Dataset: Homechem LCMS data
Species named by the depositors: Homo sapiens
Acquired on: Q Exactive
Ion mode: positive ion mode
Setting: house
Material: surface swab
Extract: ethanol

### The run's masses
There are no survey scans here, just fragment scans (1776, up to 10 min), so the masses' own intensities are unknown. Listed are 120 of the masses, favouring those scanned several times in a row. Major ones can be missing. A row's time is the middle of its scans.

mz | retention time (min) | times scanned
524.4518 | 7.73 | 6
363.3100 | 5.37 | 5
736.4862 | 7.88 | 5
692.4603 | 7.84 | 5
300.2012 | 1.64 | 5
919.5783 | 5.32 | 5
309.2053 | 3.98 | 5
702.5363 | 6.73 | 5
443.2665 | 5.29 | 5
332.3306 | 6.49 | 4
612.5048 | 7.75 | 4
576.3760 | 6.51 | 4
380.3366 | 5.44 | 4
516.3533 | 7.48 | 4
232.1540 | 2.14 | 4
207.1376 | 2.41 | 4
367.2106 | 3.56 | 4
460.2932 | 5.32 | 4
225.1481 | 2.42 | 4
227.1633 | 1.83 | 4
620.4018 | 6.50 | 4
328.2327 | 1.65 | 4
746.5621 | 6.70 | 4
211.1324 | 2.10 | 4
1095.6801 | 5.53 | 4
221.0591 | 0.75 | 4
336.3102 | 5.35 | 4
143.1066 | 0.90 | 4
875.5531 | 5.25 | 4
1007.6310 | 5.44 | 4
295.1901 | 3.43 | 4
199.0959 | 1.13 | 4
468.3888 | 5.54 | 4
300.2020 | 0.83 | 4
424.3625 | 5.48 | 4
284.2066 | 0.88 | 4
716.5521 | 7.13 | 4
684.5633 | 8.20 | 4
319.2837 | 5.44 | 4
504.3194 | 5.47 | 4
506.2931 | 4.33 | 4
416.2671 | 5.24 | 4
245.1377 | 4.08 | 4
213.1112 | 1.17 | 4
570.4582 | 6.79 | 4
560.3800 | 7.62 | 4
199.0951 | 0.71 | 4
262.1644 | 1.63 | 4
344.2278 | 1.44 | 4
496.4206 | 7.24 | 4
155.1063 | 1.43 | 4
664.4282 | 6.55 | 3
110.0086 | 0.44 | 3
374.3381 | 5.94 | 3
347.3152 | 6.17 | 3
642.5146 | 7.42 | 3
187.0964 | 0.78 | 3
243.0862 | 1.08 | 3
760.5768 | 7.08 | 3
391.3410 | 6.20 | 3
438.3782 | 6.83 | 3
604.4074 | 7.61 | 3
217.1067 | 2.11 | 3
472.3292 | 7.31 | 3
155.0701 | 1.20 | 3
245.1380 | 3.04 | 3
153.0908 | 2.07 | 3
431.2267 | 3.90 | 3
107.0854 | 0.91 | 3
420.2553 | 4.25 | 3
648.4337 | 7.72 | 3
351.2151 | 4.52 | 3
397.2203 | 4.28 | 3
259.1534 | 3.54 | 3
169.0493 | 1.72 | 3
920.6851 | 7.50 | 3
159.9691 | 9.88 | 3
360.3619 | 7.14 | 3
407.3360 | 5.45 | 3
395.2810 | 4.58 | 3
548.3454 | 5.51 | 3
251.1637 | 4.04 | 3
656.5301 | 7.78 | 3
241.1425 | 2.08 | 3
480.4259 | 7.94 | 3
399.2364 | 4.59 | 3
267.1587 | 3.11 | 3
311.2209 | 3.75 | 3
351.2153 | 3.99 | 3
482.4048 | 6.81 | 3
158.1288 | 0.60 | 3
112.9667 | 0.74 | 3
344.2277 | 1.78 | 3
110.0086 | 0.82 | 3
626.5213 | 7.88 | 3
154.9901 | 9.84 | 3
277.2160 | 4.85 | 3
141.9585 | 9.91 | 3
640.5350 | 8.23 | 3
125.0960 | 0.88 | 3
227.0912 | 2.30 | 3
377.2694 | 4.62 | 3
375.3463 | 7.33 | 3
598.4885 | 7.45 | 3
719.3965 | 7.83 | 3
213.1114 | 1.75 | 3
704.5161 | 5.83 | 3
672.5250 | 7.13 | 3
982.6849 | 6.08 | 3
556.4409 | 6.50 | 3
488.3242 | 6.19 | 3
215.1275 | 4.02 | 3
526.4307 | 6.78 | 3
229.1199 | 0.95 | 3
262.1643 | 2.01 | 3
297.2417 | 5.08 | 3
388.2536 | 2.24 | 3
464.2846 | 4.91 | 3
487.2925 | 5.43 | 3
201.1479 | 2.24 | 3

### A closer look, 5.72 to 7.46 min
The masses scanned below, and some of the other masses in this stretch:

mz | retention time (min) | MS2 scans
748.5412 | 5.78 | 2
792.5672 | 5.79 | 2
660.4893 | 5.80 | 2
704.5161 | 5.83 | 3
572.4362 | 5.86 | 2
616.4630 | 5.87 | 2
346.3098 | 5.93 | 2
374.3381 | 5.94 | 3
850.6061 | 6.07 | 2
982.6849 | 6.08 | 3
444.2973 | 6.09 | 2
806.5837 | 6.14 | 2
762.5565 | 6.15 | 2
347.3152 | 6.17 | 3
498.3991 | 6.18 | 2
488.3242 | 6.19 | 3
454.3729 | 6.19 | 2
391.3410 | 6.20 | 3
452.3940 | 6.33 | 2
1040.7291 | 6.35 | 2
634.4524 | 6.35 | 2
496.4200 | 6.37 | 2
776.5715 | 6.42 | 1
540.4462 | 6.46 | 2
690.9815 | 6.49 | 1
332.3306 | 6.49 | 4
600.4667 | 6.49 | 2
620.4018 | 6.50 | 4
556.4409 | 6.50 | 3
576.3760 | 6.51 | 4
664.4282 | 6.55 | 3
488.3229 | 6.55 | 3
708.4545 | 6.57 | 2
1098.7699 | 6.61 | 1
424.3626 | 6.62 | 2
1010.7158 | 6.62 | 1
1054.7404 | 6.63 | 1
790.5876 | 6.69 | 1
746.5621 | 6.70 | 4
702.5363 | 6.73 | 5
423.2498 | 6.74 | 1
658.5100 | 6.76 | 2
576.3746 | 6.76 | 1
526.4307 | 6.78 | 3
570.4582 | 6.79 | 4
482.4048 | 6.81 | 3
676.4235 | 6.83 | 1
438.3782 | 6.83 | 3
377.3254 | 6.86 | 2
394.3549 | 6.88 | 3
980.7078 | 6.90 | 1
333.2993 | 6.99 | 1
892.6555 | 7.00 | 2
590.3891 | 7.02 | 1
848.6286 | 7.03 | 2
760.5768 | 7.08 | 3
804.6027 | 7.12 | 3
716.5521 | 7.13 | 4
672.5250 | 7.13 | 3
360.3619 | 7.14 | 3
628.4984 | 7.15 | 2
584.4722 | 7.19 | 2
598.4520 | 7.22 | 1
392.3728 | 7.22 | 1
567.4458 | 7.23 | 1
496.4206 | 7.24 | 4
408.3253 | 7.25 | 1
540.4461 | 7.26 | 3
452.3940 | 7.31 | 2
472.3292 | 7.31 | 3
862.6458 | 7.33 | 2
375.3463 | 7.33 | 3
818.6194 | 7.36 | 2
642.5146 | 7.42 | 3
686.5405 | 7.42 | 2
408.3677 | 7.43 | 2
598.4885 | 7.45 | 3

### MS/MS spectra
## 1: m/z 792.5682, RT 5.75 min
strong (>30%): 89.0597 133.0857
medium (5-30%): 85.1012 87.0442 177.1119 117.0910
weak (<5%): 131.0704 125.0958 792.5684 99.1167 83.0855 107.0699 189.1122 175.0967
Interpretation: Tentatively CCCCCCCCCCOCCOCCOCCOCCOCCOCCOCCOCCOCCOCCOCCOCCOCCOCCO or a related isomer (C38H78O15, [M+NH4]+). (p = 0.69). Likely class: Organooxygen compounds.
Assigned peaks: 792.5684: precursor; 177.1119: C8H17O4+; 133.0857: C6H13O3+; 131.0704: C6H11O3+; 125.0958: C8H13O+; 117.0910: C6H13O2+; 89.0597: C4H9O2+; 87.0442: C4H7O2+; 85.1012: C6H13+

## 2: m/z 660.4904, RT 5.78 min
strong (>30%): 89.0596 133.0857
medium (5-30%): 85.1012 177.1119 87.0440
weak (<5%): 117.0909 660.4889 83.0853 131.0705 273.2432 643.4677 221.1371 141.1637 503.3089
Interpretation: Tentatively CCCCCCCCCCOCCOCCOCCOCCOCCOCCOCCOCCOCCOCCOCCO or a related isomer (C32H66O12, [M+NH4]+). (p = 0.59). Likely class: Organooxygen compounds.
Assigned peaks: 660.4889: precursor; 177.1119: C8H17O4+; 133.0857: C6H13O3+; 89.0596: C4H9O2+; 87.0440: C4H7O2+; 85.1012: C6H13+

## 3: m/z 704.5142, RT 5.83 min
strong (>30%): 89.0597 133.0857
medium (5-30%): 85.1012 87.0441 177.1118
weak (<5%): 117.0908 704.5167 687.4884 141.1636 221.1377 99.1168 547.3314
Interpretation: Tentatively CCCCCCCCCCOCCOCCOCCOCCOCCOCCOCCOCCOCCOCCOCCOCCO or a related isomer (C34H70O13, [M+NH4]+). (p = 0.54). Likely class: Organooxygen compounds.
Assigned peaks: 704.5167: precursor; 177.1118: C8H17O4+; 133.0857: C6H13O3+; 117.0908: C6H13O2+; 89.0597: C4H9O2+; 87.0441: C4H7O2+; 85.1012: C6H13+

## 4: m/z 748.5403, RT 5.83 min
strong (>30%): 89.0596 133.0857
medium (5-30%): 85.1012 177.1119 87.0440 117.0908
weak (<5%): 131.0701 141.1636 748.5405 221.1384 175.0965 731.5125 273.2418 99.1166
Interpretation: Tentatively CCCCCCCCCCOCCOCCOCCOCCOCCOCCOCCOCCOCCOCCOCCOCCOCCO or a related isomer (C36H74O14, [M+NH4]+). (p = 0.59).
Assigned peaks: 748.5405: precursor; 177.1119: C8H17O4+; 133.0857: C6H13O3+; 117.0908: C6H13O2+; 89.0596: C4H9O2+; 87.0440: C4H7O2+; 85.1012: C6H13+

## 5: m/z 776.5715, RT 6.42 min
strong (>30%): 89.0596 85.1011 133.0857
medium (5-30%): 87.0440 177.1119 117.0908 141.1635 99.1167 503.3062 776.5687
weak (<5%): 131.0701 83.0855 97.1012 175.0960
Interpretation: Ion C38H82NO14+, likely [M+NH4]+ of C38H78O14; structure open. (p = 0.89).
Assigned peaks: 776.5687: precursor; 503.3062: C22H47O12+; 177.1119: C8H17O4+; 141.1635: C10H21+; 133.0857: C6H13O3+; 131.0701: C6H11O3+; 117.0908: C6H13O2+; 99.1167: C7H15+; 89.0596: C4H9O2+; 87.0440: C4H7O2+; 85.1011: C6H13+; 83.0855: C6H11+

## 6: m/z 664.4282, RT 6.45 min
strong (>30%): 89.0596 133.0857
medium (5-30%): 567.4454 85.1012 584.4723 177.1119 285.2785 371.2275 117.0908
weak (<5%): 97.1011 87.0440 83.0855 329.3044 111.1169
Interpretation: Tentatively CCCCCCCCCCCCCCOCCOCCOCCOCCOCCOCCOCCOCCOS(=O)(=O)O or a related isomer (C30H62O12S, [M+NH4]+). (p = 0.70). Likely class: Organic sulfuric acids and derivatives.
Assigned peaks: 567.4454: C30H63O9+; 371.2275: C16H35O9+; 285.2785: C18H37O2+; 177.1119: C8H17O4+; 133.0857: C6H13O3+; 117.0908: C6H13O2+; 97.1011: C7H13+; 89.0596: C4H9O2+; 87.0440: C4H7O2+; 85.1012: C6H13+; 83.0855: C6H11+

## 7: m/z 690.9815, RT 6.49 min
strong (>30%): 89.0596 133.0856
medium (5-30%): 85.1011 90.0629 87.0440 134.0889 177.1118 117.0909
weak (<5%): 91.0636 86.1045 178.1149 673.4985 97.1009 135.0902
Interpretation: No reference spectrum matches. No confident formula. Fragments with one fitting formula: 133.0856 C6H13O3+, 117.0909 C6H13O2+, 89.0596 C4H9O2+, 87.0440 C4H7O2+, 85.1011 C6H13+. Commonly read as 133.0856 (polyethylene glycol unit), 89.0596 (polyethylene glycol unit), though other structures fit.

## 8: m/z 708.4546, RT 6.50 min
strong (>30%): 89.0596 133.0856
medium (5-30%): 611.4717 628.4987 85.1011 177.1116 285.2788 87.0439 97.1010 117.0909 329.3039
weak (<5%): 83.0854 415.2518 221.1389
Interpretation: Ion C32H70NO13S+, likely [M+NH4]+ of C32H66O13S; structure open. (p = 0.86). Likely class: Organic sulfuric acids and derivatives.
Assigned peaks: 611.4717: C32H67O10+; 329.3039: C20H41O3+; 285.2788: C18H37O2+; 177.1116: C8H17O4+; 133.0856: C6H13O3+; 117.0909: C6H13O2+; 97.1010: C7H13+; 89.0596: C4H9O2+; 87.0439: C4H7O2+; 85.1011: C6H13+
Possible structures for C32H66O13S [M+NH4]+ (probability): CCCCCCCCCCCCCCOCCOCCOCCOCCOCCOCCOCCOCCOCCOS(=O)(=O)O: 0.50; not listed: 0.50

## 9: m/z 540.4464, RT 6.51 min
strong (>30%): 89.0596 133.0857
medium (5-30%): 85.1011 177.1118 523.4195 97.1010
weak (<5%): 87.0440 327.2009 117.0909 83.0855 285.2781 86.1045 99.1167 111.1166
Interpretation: Tentatively CCCCCCCCCCCCCCOCCOCCOCCOCCOCCOCCOCCO or a related isomer (C28H58O8, [M+NH4]+). (p = 0.53). Likely class: Organooxygen compounds.
Assigned peaks: 523.4195: C28H59O8+; 327.2009: C14H31O8+; 117.0909: C6H13O2+; 97.1010: C7H13+; 87.0440: C4H7O2+; 85.1011: C6H13+

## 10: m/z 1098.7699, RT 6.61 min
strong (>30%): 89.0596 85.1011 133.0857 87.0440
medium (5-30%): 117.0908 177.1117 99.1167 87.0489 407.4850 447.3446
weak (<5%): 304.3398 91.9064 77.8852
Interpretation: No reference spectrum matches. No confident formula. Fragments with one fitting formula: 133.0857 C6H13O3+, 117.0908 C6H13O2+, 99.1167 C7H15+, 89.0596 C4H9O2+, 87.0440 C4H7O2+, 85.1011 C6H13+. Commonly read as 133.0857 (polyethylene glycol unit), 89.0596 (polyethylene glycol unit), though other structures fit.

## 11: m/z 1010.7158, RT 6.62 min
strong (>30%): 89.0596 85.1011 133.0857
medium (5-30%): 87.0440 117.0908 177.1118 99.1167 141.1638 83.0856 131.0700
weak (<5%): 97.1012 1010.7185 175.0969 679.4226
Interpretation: Ion C49H104NO19+, likely [M+NH4]+ of C49H100O19; structure open. (p = 0.89).
Assigned peaks: 1010.7185: precursor; 177.1118: C8H17O4+; 141.1638: C10H21+; 133.0857: C6H13O3+; 131.0700: C6H11O3+; 117.0908: C6H13O2+; 99.1167: C7H15+; 97.1012: C7H13+; 89.0596: C4H9O2+; 87.0440: C4H7O2+; 85.1011: C6H13+; 83.0856: C6H11+
Possible structures for C49H100O19 [M+NH4]+ (probability): CCCCCCCCCCOCC(C)OCC(C)OCC(C)OCCOCCOCCOCCOCCOCCOCCOCCOCCOCCOCCOCCOCCOCCOCCO (in silico): 0.16; CCCCCCCCCCCCCOCCOCCOCCOCCOCCOCCOCCOCCOCCOCCOCCOCCOCCOCCOCCOCCOCCOCCO: 0.04; CC(C)CCCCCCCCCCOCCOCCOCCOCCOCCOCCOCCOCCOCCOCCOCCOCCOCCOCCOCCOCCOCCOCCO: 0.03; not listed: 0.77

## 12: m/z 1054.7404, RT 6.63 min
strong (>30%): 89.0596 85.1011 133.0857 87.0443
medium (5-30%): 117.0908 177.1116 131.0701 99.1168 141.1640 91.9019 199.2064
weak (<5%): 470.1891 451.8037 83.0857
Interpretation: Ion formula probably C51H108NO20+. (p = 0.70).
Assigned peaks: 177.1116: C8H17O4+; 141.1640: C10H21+; 133.0857: C6H13O3+; 131.0701: C6H11O3+; 117.0908: C6H13O2+; 99.1168: C7H15+; 89.0596: C4H9O2+; 87.0443: C4H7O2+; 85.1011: C6H13+; 83.0857: C6H11+
Possible structures for C51H104O20 [M+NH4]+ (probability): CCCCCCCCCCOCC(C)OCC(C)OCC(C)OCCOCCOCCOCCOCCOCCOCCOCCOCCOCCOCCOCCOCCOCCOCCOCCO (in silico): 0.16; not listed: 0.84

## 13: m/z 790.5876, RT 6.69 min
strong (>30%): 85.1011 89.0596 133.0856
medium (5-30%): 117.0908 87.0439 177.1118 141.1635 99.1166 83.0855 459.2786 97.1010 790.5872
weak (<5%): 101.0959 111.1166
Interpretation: Ion C39H84NO14+, likely [M+NH4]+ of C39H80O14; structure open. (p = 0.82).
Assigned peaks: 790.5872: precursor; 459.2786: C20H43O11+; 177.1118: C8H17O4+; 141.1635: C10H21+; 133.0856: C6H13O3+; 117.0908: C6H13O2+; 101.0959: C6H13O+; 99.1166: C7H15+; 97.1010: C7H13+; 89.0596: C4H9O2+; 87.0439: C4H7O2+; 85.1011: C6H13+; 83.0855: C6H11+
Possible structures for C39H80O14 [M+NH4]+ (probability): CCCCCCCCCCCCCOCCOCCOCCOCCOCCOCCOCCOCCOCCOCCOCCOCCOCCO: 0.45; CC(C)CCCCCCCCCCOCCOCCOCCOCCOCCOCCOCCOCCOCCOCCOCCOCCOCCO: 0.05; not listed: 0.50

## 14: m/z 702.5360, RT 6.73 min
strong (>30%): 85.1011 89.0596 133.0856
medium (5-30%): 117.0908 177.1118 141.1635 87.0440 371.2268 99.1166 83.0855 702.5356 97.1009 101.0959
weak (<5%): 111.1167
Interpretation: Ion C35H76NO12+, likely [M+NH4]+ of C35H72O12; structure open. (p = 0.78).
Assigned peaks: 702.5356: precursor; 371.2268: C16H35O9+; 177.1118: C8H17O4+; 141.1635: C10H21+; 133.0856: C6H13O3+; 117.0908: C6H13O2+; 101.0959: C6H13O+; 99.1166: C7H15+; 97.1009: C7H13+; 89.0596: C4H9O2+; 87.0440: C4H7O2+; 85.1011: C6H13+; 83.0855: C6H11+
Possible structures for C35H72O12 [M+NH4]+ (probability): CCCCCCCCCCCCCOCCOCCOCCOCCOCCOCCOCCOCCOCCOCCOCCO: 0.47; CC(C)CCCCCCCCCCOCCOCCOCCOCCOCCOCCOCCOCCOCCOCCOCCO: 0.04; not listed: 0.49

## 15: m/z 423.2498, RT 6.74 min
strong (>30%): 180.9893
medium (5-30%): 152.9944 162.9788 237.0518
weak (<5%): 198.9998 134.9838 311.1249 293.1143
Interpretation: Tentatively dibutyl 2-dibutoxyphosphorylbutanedioate, CCCCOC(=O)CC(C(=O)OCCCC)P(=O)(OCCCC)OCCCC (C20H39O7P, [M+H]+). (p = 0.63). Likely class: Organic phosphonic acids and derivatives.
Assigned peaks: 237.0518: C8H14O6P+; 198.9998: C4H8O7P+; 180.9893: C4H6O6P+; 162.9788: C4H4O5P+; 152.9944: C3H6O5P+
Possible structures for C20H39O7P [M+H]+ (probability): dibutyl 2-dibutoxyphosphorylbutanedioate, CCCCOC(=O)CC(C(=O)OCCCC)P(=O)(OCCCC)OCCCC: 0.63; not listed: 0.37

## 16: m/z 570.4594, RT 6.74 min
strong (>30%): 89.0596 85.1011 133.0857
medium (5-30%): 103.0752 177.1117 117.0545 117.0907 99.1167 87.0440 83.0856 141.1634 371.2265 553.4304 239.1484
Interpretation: Ion C29H64NO9+, likely [M+NH4]+ of C29H60O9; structure open. (p = 0.97).
Assigned peaks: 553.4304: C29H61O9+; 371.2265: C16H35O9+; 239.1484: C10H23O6+; 177.1117: C8H17O4+; 141.1634: C10H21+; 133.0857: C6H13O3+; 117.0907: C6H13O2+; 117.0545: C5H9O3+; 103.0752: C5H11O2+; 99.1167: C7H15+; 89.0596: C4H9O2+; 87.0440: C4H7O2+; 85.1011: C6H13+; 83.0856: C6H11+
Possible structures for C29H60O9 [M+NH4]+ (probability): CCCCCCCCCCCCCOCCOCCOCCOCCOCCOCCOCCOCCO: 0.24; CCCCCCCCCCCCOCCOCCOCCOCCOCCOCCOCCOCCOC: 0.04; CC(C)CCCCCCCCCCOCCOCCOCCOCCOCCOCCOCCOCCO: 0.03; not listed: 0.69

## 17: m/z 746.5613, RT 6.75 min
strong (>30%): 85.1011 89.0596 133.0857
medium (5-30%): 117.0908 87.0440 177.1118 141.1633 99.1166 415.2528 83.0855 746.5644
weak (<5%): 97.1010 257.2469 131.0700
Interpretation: Ion C37H80NO13+, likely [M+NH4]+ of C37H76O13; structure open. (p = 0.75).
Assigned peaks: 746.5644: precursor; 415.2528: C18H39O10+; 177.1118: C8H17O4+; 141.1633: C10H21+; 133.0857: C6H13O3+; 117.0908: C6H13O2+; 99.1166: C7H15+; 97.1010: C7H13+; 89.0596: C4H9O2+; 87.0440: C4H7O2+; 85.1011: C6H13+; 83.0855: C6H11+
Possible structures for C37H76O13 [M+NH4]+ (probability): CCCCCCCCCCCCCOCCOCCOCCOCCOCCOCCOCCOCCOCCOCCOCCOCCO: 0.37; CC(C)CCCCCCCCCCOCCOCCOCCOCCOCCOCCOCCOCCOCCOCCOCCOCCO: 0.04; not listed: 0.59

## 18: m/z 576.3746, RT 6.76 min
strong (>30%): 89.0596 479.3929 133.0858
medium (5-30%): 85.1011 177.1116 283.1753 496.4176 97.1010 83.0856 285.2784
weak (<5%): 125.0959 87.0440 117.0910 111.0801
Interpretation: Tentatively CCCCCCCCCCCCCCOCCOCCOCCOCCOCCOCCOS(=O)(=O)O or a related isomer (C26H54O10S, [M+NH4]+). (p = 0.52). Likely class: Organic sulfuric acids and derivatives.
Assigned peaks: 479.3929: C26H55O7+; 285.2784: C18H37O2+; 283.1753: C12H27O7+; 177.1116: C8H17O4+; 133.0858: C6H13O3+; 125.0959: C8H13O+; 117.0910: C6H13O2+; 111.0801: C7H11O+; 97.1010: C7H13+; 89.0596: C4H9O2+; 87.0440: C4H7O2+; 85.1011: C6H13+; 83.0856: C6H11+

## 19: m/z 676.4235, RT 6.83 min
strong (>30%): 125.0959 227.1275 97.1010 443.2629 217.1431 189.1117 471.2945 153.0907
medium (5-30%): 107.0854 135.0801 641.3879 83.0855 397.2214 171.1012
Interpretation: Ion C34H62NO12+, likely [M+NH4]+ of C34H58O12; structure open. (p = 0.77).
Assigned peaks: 641.3879: C34H57O11+; 471.2945: C25H43O8+; 443.2629: C23H39O8+; 397.2214: C21H33O7+; 227.1275: C12H19O4+; 217.1431: C11H21O4+; 189.1117: C9H17O4+; 171.1012: C9H15O3+; 153.0907: C9H13O2+; 135.0801: C9H11O+; 125.0959: C8H13O+; 107.0854: C8H11+; 97.1010: C7H13+; 83.0855: C6H11+

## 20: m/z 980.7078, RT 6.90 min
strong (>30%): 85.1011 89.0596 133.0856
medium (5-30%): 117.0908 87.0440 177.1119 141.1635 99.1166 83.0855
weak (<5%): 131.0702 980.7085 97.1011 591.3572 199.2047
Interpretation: Ion C48H102NO18+, likely [M+NH4]+ of C48H98O18; structure open. (p = 0.80). Likely class: Organooxygen compounds.
Assigned peaks: 980.7085: precursor; 591.3572: C26H55O14+; 199.2047: C13H27O+; 177.1119: C8H17O4+; 141.1635: C10H21+; 133.0856: C6H13O3+; 131.0702: C6H11O3+; 117.0908: C6H13O2+; 99.1166: C7H15+; 97.1011: C7H13+; 89.0596: C4H9O2+; 87.0440: C4H7O2+; 85.1011: C6H13+; 83.0855: C6H11+
Possible structures for C48H98O18 [M+NH4]+ (probability): CCCCCCCCCCOCC(C)OCC(C)OCC(C)OCC(C)OCCOCCOCCOCCOCCOCCOCCOCCOCCOCCOCCOCCOCCO (in silico): 0.12; not listed: 0.88

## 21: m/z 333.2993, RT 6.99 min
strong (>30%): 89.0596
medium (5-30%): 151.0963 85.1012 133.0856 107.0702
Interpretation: Tentatively 2-[2-(2-tridecoxyethoxy)ethoxy]ethanol, CCCCCCCCCCCCCOCCOCCOCCO or a related isomer (C19H40O4, [M+H]+). (p = 0.62). Likely class: Organooxygen compounds.
Assigned peaks: 151.0963: C6H15O4+; 107.0702: C4H11O3+; 85.1012: C6H13+

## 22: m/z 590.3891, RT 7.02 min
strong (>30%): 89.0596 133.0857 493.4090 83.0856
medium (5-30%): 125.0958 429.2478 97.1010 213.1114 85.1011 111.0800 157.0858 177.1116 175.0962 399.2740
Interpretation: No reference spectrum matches. No confident formula. Fragments with one fitting formula: 157.0858 C8H13O3+, 133.0857 C6H13O3+, 125.0958 C8H13O+, 111.0800 C7H11O+, 97.1010 C7H13+, 89.0596 C4H9O2+, 85.1011 C6H13+, 83.0856 C6H11+. Commonly read as 133.0857 (polyethylene glycol unit), 89.0596 (polyethylene glycol unit), though other structures fit.

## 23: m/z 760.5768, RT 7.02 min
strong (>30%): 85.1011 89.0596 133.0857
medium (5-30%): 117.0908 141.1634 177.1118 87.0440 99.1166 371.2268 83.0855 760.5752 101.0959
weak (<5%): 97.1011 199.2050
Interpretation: Ion C38H82NO13+, likely [M+NH4]+ of C38H78O13; structure open. (p = 0.78).
Assigned peaks: 760.5752: precursor; 371.2268: C16H35O9+; 199.2050: C13H27O+; 177.1118: C8H17O4+; 141.1634: C10H21+; 133.0857: C6H13O3+; 117.0908: C6H13O2+; 101.0959: C6H13O+; 99.1166: C7H15+; 97.1011: C7H13+; 89.0596: C4H9O2+; 87.0440: C4H7O2+; 85.1011: C6H13+; 83.0855: C6H11+
Possible structures for C38H78O13 [M+NH4]+ (probability): CCCCCCCCCCOCC(C)OCC(C)OCC(C)OCC(C)OCCOCCOCCOCCOCCOCCOCCOCCO (in silico): 0.19; not listed: 0.81

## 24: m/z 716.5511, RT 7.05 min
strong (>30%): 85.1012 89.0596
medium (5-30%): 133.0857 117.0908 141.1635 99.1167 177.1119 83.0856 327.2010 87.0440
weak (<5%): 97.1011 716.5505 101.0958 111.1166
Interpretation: Ion C36H78NO12+, likely [M+NH4]+ of C36H74O12; structure open. (p = 0.80). Likely class: Organooxygen compounds.
Assigned peaks: 716.5505: precursor; 327.2010: C14H31O8+; 177.1119: C8H17O4+; 141.1635: C10H21+; 133.0857: C6H13O3+; 117.0908: C6H13O2+; 101.0958: C6H13O+; 99.1167: C7H15+; 97.1011: C7H13+; 89.0596: C4H9O2+; 87.0440: C4H7O2+; 85.1012: C6H13+; 83.0856: C6H11+
Possible structures for C36H74O12 [M+NH4]+ (probability): CCCCCCCCCCOCC(C)OCC(C)OCC(C)OCC(C)OCCOCCOCCOCCOCCOCCOCCO (in silico): 0.18; not listed: 0.82

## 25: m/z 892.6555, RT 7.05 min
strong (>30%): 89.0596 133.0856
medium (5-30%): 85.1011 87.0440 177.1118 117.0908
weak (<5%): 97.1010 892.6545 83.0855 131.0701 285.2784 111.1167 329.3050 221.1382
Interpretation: Tentatively CCCCCCCCCCCCCCOCCOCCOCCOCCOCCOCCOCCOCCOCCOCCOCCOCCOCCOCCOCCO or a related isomer (C44H90O16, [M+NH4]+). (p = 0.52).
Assigned peaks: 892.6545: precursor; 177.1118: C8H17O4+; 133.0856: C6H13O3+; 117.0908: C6H13O2+; 97.1010: C7H13+; 89.0596: C4H9O2+; 87.0440: C4H7O2+; 85.1011: C6H13+
Possible structures for C44H90O16 [M+NH4]+ (probability): CCCCCCCCCCCCCCOCCOCCOCCOCCOCCOCCOCCOCCOCCOCCOCCOCCOCCOCCOCCO: 0.33; not listed: 0.67

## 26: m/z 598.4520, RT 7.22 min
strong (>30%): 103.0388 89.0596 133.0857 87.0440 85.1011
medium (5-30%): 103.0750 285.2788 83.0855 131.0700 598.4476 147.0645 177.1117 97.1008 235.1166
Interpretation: [M+NH4]+ of C30H60O10; probably CCCCCCCCCCCCCCOCCOCCOCCOCCOCCOCCOCCOCC(=O)O or a near isomer. (p = 0.72). Likely class: Carboxylic acids and derivatives.
Assigned peaks: 598.4476: precursor; 285.2788: C18H37O2+; 235.1166: C10H19O6+; 177.1117: C8H17O4+; 147.0645: C6H11O4+; 133.0857: C6H13O3+; 131.0700: C6H11O3+; 103.0750: C5H11O2+; 103.0388: C4H7O3+; 97.1008: C7H13+; 89.0596: C4H9O2+; 87.0440: C4H7O2+; 85.1011: C6H13+; 83.0855: C6H11+

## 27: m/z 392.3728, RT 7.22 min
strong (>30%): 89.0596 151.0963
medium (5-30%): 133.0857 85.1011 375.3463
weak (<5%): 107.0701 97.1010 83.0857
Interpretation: [M+NH4]+ of C22H46O4; probably 2-[2-(2-hexadecoxyethoxy)ethoxy]ethanol, CCCCCCCCCCCCCCCCOCCOCCOCCO or a near isomer. (p = 0.71). Likely class: Organooxygen compounds.
Assigned peaks: 375.3463: C22H47O4+; 151.0963: C6H15O4+; 107.0701: C4H11O3+; 85.1011: C6H13+

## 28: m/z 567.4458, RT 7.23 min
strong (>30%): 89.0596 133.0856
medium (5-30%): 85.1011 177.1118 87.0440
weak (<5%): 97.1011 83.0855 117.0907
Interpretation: Ion C30H63O9+, likely [M+H]+ of C30H62O9; structure open. (p = 0.97).
Assigned peaks: 177.1118: C8H17O4+; 133.0856: C6H13O3+; 97.1011: C7H13+; 89.0596: C4H9O2+; 87.0440: C4H7O2+; 85.1011: C6H13+
Possible structures for C30H62O9 [M+H]+ (probability): CCCCCCCCCCCCCCOCCOCCOCCOCCOCCOCCOCCOCCO: 0.24; CCCCCCCCCCCCOCCOCCOCCOCCOCCOCCOCCOCCOCC: 0.17; CCCCCCCCCCCCOCC(C)OCC(C)OCCOCCOCCOCCOCCOCCO: 0.06; not listed: 0.53

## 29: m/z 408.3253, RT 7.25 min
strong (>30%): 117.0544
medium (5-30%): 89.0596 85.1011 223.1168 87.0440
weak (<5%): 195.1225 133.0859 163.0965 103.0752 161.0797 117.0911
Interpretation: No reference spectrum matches. No confident formula. Fragments with one fitting formula: 117.0544 C5H9O3+, 89.0596 C4H9O2+, 87.0440 C4H7O2+, 85.1011 C6H13+. Commonly read as 89.0596 (polyethylene glycol unit), though other structures fit.

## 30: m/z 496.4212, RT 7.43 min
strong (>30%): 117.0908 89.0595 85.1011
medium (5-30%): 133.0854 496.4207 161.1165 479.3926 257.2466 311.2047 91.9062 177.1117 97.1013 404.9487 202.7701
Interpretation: Ion C26H58NO7+, likely [M+NH4]+ of C26H54O7; structure open. A better scan would help confirm this. (p = 0.76).
Assigned peaks: 496.4207: precursor; 479.3926: C26H55O7+; 257.2466: C16H33O2+; 161.1165: C8H17O3+; 117.0908: C6H13O2+; 97.1013: C7H13+; 85.1011: C6H13+
Possible structures for C26H54O7 [M+NH4]+ (probability): 3,6,9,12,15,18-Hexaoxadotriacontan-1-ol, CCCCCCCCCCCCCCOCCOCCOCCOCCOCCOCCO: 0.25; CCCCCCCCCCCCC(C)OCCOCCOCCOCCOCCOCCO (in silico): 0.05; not listed: 0.70

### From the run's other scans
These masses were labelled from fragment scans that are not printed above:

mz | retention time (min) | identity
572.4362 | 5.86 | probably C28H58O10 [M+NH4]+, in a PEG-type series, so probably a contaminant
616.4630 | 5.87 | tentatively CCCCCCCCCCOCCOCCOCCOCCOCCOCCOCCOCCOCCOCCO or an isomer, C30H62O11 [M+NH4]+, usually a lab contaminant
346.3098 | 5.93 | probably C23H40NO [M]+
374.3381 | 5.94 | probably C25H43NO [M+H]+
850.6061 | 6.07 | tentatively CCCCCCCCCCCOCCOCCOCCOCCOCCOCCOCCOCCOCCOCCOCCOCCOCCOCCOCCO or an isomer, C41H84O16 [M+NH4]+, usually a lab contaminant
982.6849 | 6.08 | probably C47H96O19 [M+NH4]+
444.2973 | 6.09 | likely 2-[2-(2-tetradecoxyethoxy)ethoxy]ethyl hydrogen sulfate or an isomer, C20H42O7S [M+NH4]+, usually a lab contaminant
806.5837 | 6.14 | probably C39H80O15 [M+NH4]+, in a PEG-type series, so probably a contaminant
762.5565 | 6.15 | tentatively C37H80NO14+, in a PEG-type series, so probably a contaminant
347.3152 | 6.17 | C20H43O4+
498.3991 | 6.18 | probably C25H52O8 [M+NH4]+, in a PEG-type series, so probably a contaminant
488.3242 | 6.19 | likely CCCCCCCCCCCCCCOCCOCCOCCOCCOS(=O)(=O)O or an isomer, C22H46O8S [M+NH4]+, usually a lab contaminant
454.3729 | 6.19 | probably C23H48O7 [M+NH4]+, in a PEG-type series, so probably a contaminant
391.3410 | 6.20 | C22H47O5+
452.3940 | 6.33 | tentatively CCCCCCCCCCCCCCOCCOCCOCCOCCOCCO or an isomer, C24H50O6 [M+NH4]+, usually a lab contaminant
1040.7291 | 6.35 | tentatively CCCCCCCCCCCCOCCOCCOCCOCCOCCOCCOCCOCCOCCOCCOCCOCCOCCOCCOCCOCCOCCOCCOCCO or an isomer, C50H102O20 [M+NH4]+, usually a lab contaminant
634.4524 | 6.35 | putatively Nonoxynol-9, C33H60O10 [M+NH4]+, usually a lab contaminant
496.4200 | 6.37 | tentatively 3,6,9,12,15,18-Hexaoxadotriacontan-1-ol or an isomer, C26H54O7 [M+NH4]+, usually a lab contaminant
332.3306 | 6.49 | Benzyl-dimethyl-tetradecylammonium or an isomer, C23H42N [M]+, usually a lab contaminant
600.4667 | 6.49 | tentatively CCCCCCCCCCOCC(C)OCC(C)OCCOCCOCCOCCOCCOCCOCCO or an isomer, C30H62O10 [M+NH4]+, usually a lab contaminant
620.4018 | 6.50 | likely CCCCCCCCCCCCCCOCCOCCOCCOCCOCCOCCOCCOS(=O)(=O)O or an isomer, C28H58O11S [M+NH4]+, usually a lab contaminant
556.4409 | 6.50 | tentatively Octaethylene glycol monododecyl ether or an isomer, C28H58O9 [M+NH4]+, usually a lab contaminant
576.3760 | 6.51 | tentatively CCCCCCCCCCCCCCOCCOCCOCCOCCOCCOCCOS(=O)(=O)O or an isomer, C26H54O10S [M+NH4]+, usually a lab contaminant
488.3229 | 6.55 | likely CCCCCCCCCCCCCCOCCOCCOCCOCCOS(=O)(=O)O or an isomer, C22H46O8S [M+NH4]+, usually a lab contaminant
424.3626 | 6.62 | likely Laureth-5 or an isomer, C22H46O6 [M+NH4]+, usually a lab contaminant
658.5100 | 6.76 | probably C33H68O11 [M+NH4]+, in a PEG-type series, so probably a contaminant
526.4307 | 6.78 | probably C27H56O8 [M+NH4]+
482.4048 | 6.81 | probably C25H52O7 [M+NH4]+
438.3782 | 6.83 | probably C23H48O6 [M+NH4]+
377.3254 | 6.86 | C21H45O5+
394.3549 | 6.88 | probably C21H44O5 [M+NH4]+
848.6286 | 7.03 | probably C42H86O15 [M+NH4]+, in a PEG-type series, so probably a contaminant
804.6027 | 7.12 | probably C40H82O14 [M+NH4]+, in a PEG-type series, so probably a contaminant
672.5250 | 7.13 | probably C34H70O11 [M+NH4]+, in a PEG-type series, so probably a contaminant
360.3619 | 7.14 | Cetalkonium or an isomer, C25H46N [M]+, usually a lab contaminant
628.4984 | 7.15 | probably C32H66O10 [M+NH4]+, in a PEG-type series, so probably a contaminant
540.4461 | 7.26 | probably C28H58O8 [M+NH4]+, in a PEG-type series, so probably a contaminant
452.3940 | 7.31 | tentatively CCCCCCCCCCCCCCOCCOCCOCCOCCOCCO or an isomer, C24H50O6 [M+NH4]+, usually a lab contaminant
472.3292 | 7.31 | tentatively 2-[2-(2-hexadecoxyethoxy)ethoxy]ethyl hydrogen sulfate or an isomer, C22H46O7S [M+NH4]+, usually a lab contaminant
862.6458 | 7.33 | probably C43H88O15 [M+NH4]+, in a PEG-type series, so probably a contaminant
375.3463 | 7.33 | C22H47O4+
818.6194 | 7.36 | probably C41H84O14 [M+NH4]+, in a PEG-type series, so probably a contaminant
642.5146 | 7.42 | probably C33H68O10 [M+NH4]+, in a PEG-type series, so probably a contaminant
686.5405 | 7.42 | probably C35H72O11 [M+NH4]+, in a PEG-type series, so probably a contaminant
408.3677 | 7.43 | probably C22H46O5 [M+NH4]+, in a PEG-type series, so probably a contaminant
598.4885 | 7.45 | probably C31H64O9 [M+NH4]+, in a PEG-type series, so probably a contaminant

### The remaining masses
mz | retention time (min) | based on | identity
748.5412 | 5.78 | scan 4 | tentatively CCCCCCCCCCOCCOCCOCCOCCOCCOCCOCCOCCOCCOCCOCCOCCOCCO or an isomer, C36H74O14 [M+NH4]+, usually a lab contaminant
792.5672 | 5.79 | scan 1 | tentatively CCCCCCCCCCOCCOCCOCCOCCOCCOCCOCCOCCOCCOCCOCCOCCOCCOCCO or an isomer, C38H78O15 [M+NH4]+, usually a lab contaminant
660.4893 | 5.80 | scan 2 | tentatively CCCCCCCCCCOCCOCCOCCOCCOCCOCCOCCOCCOCCOCCOCCO or an isomer, C32H66O12 [M+NH4]+, usually a lab contaminant
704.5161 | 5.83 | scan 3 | tentatively CCCCCCCCCCOCCOCCOCCOCCOCCOCCOCCOCCOCCOCCOCCOCCO or an isomer, C34H70O13 [M+NH4]+, usually a lab contaminant
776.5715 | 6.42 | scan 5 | probably C38H78O14 [M+NH4]+, in a PEG-type series, so probably a contaminant
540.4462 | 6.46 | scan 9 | tentatively CCCCCCCCCCCCCCOCCOCCOCCOCCOCCOCCOCCO or an isomer, C28H58O8 [M+NH4]+, usually a lab contaminant
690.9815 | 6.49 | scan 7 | unknown
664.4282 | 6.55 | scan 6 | tentatively CCCCCCCCCCCCCCOCCOCCOCCOCCOCCOCCOCCOCCOS(=O)(=O)O or an isomer, C30H62O12S [M+NH4]+, usually a lab contaminant
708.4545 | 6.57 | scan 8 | probably C32H66O13S [M+NH4]+, in a PEG-type series, so probably a contaminant
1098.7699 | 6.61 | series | likely a PEG-type polymer or detergent, one of a series with steps of C2H4O
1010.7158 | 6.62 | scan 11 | probably C49H100O19 [M+NH4]+, in a PEG-type series, so probably a contaminant
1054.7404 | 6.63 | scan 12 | tentatively C51H108NO20+, in a PEG-type series, so probably a contaminant
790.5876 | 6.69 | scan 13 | probably C39H80O14 [M+NH4]+, in a PEG-type series, so probably a contaminant
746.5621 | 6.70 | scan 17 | probably C37H76O13 [M+NH4]+, in a PEG-type series, so probably a contaminant
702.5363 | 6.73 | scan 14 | probably C35H72O12 [M+NH4]+, in a PEG-type series, so probably a contaminant
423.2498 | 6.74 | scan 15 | tentatively dibutyl 2-dibutoxyphosphorylbutanedioate, C20H39O7P [M+H]+, usually a lab contaminant
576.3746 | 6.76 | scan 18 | tentatively CCCCCCCCCCCCCCOCCOCCOCCOCCOCCOCCOS(=O)(=O)O or an isomer, C26H54O10S [M+NH4]+, usually a lab contaminant
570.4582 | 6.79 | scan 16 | probably C29H60O9 [M+NH4]+
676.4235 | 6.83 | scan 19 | probably C34H58O12 [M+NH4]+
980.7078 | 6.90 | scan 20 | probably C48H98O18 [M+NH4]+, in a PEG-type series, so probably a contaminant
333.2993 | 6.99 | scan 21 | tentatively 2-[2-(2-tridecoxyethoxy)ethoxy]ethanol or an isomer, C19H40O4 [M+H]+, usually a lab contaminant
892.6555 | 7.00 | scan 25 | tentatively CCCCCCCCCCCCCCOCCOCCOCCOCCOCCOCCOCCOCCOCCOCCOCCOCCOCCOCCOCCO or an isomer, C44H90O16 [M+NH4]+, usually a lab contaminant
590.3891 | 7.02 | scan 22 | unknown
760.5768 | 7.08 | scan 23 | probably C38H78O13 [M+NH4]+, in a PEG-type series, so probably a contaminant
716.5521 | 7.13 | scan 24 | probably C36H74O12 [M+NH4]+, in a PEG-type series, so probably a contaminant
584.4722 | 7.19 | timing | probably [M+NH4]+ of the molecule that gives 567.4458 (C30H62O9), in a PEG-type series, so probably a contaminant
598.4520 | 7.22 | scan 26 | likely CCCCCCCCCCCCCCOCCOCCOCCOCCOCCOCCOCCOCC(=O)O or an isomer, C30H60O10 [M+NH4]+, usually a lab contaminant
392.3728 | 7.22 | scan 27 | likely 2-[2-(2-hexadecoxyethoxy)ethoxy]ethanol or an isomer, C22H46O4 [M+NH4]+, usually a lab contaminant
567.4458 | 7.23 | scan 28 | probably C30H62O9 [M+H]+, in a PEG-type series, so probably a contaminant
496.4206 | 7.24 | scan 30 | probably C26H54O7 [M+NH4]+, in a PEG-type series, so probably a contaminant
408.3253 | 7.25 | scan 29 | unknown

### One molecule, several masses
- At 7.23 min, 2 masses probably come from one molecule, C30H62O9, in a PEG-type series, so probably a contaminant: 567.4458 [M+H]+ and 584.4722 [M+NH4]+.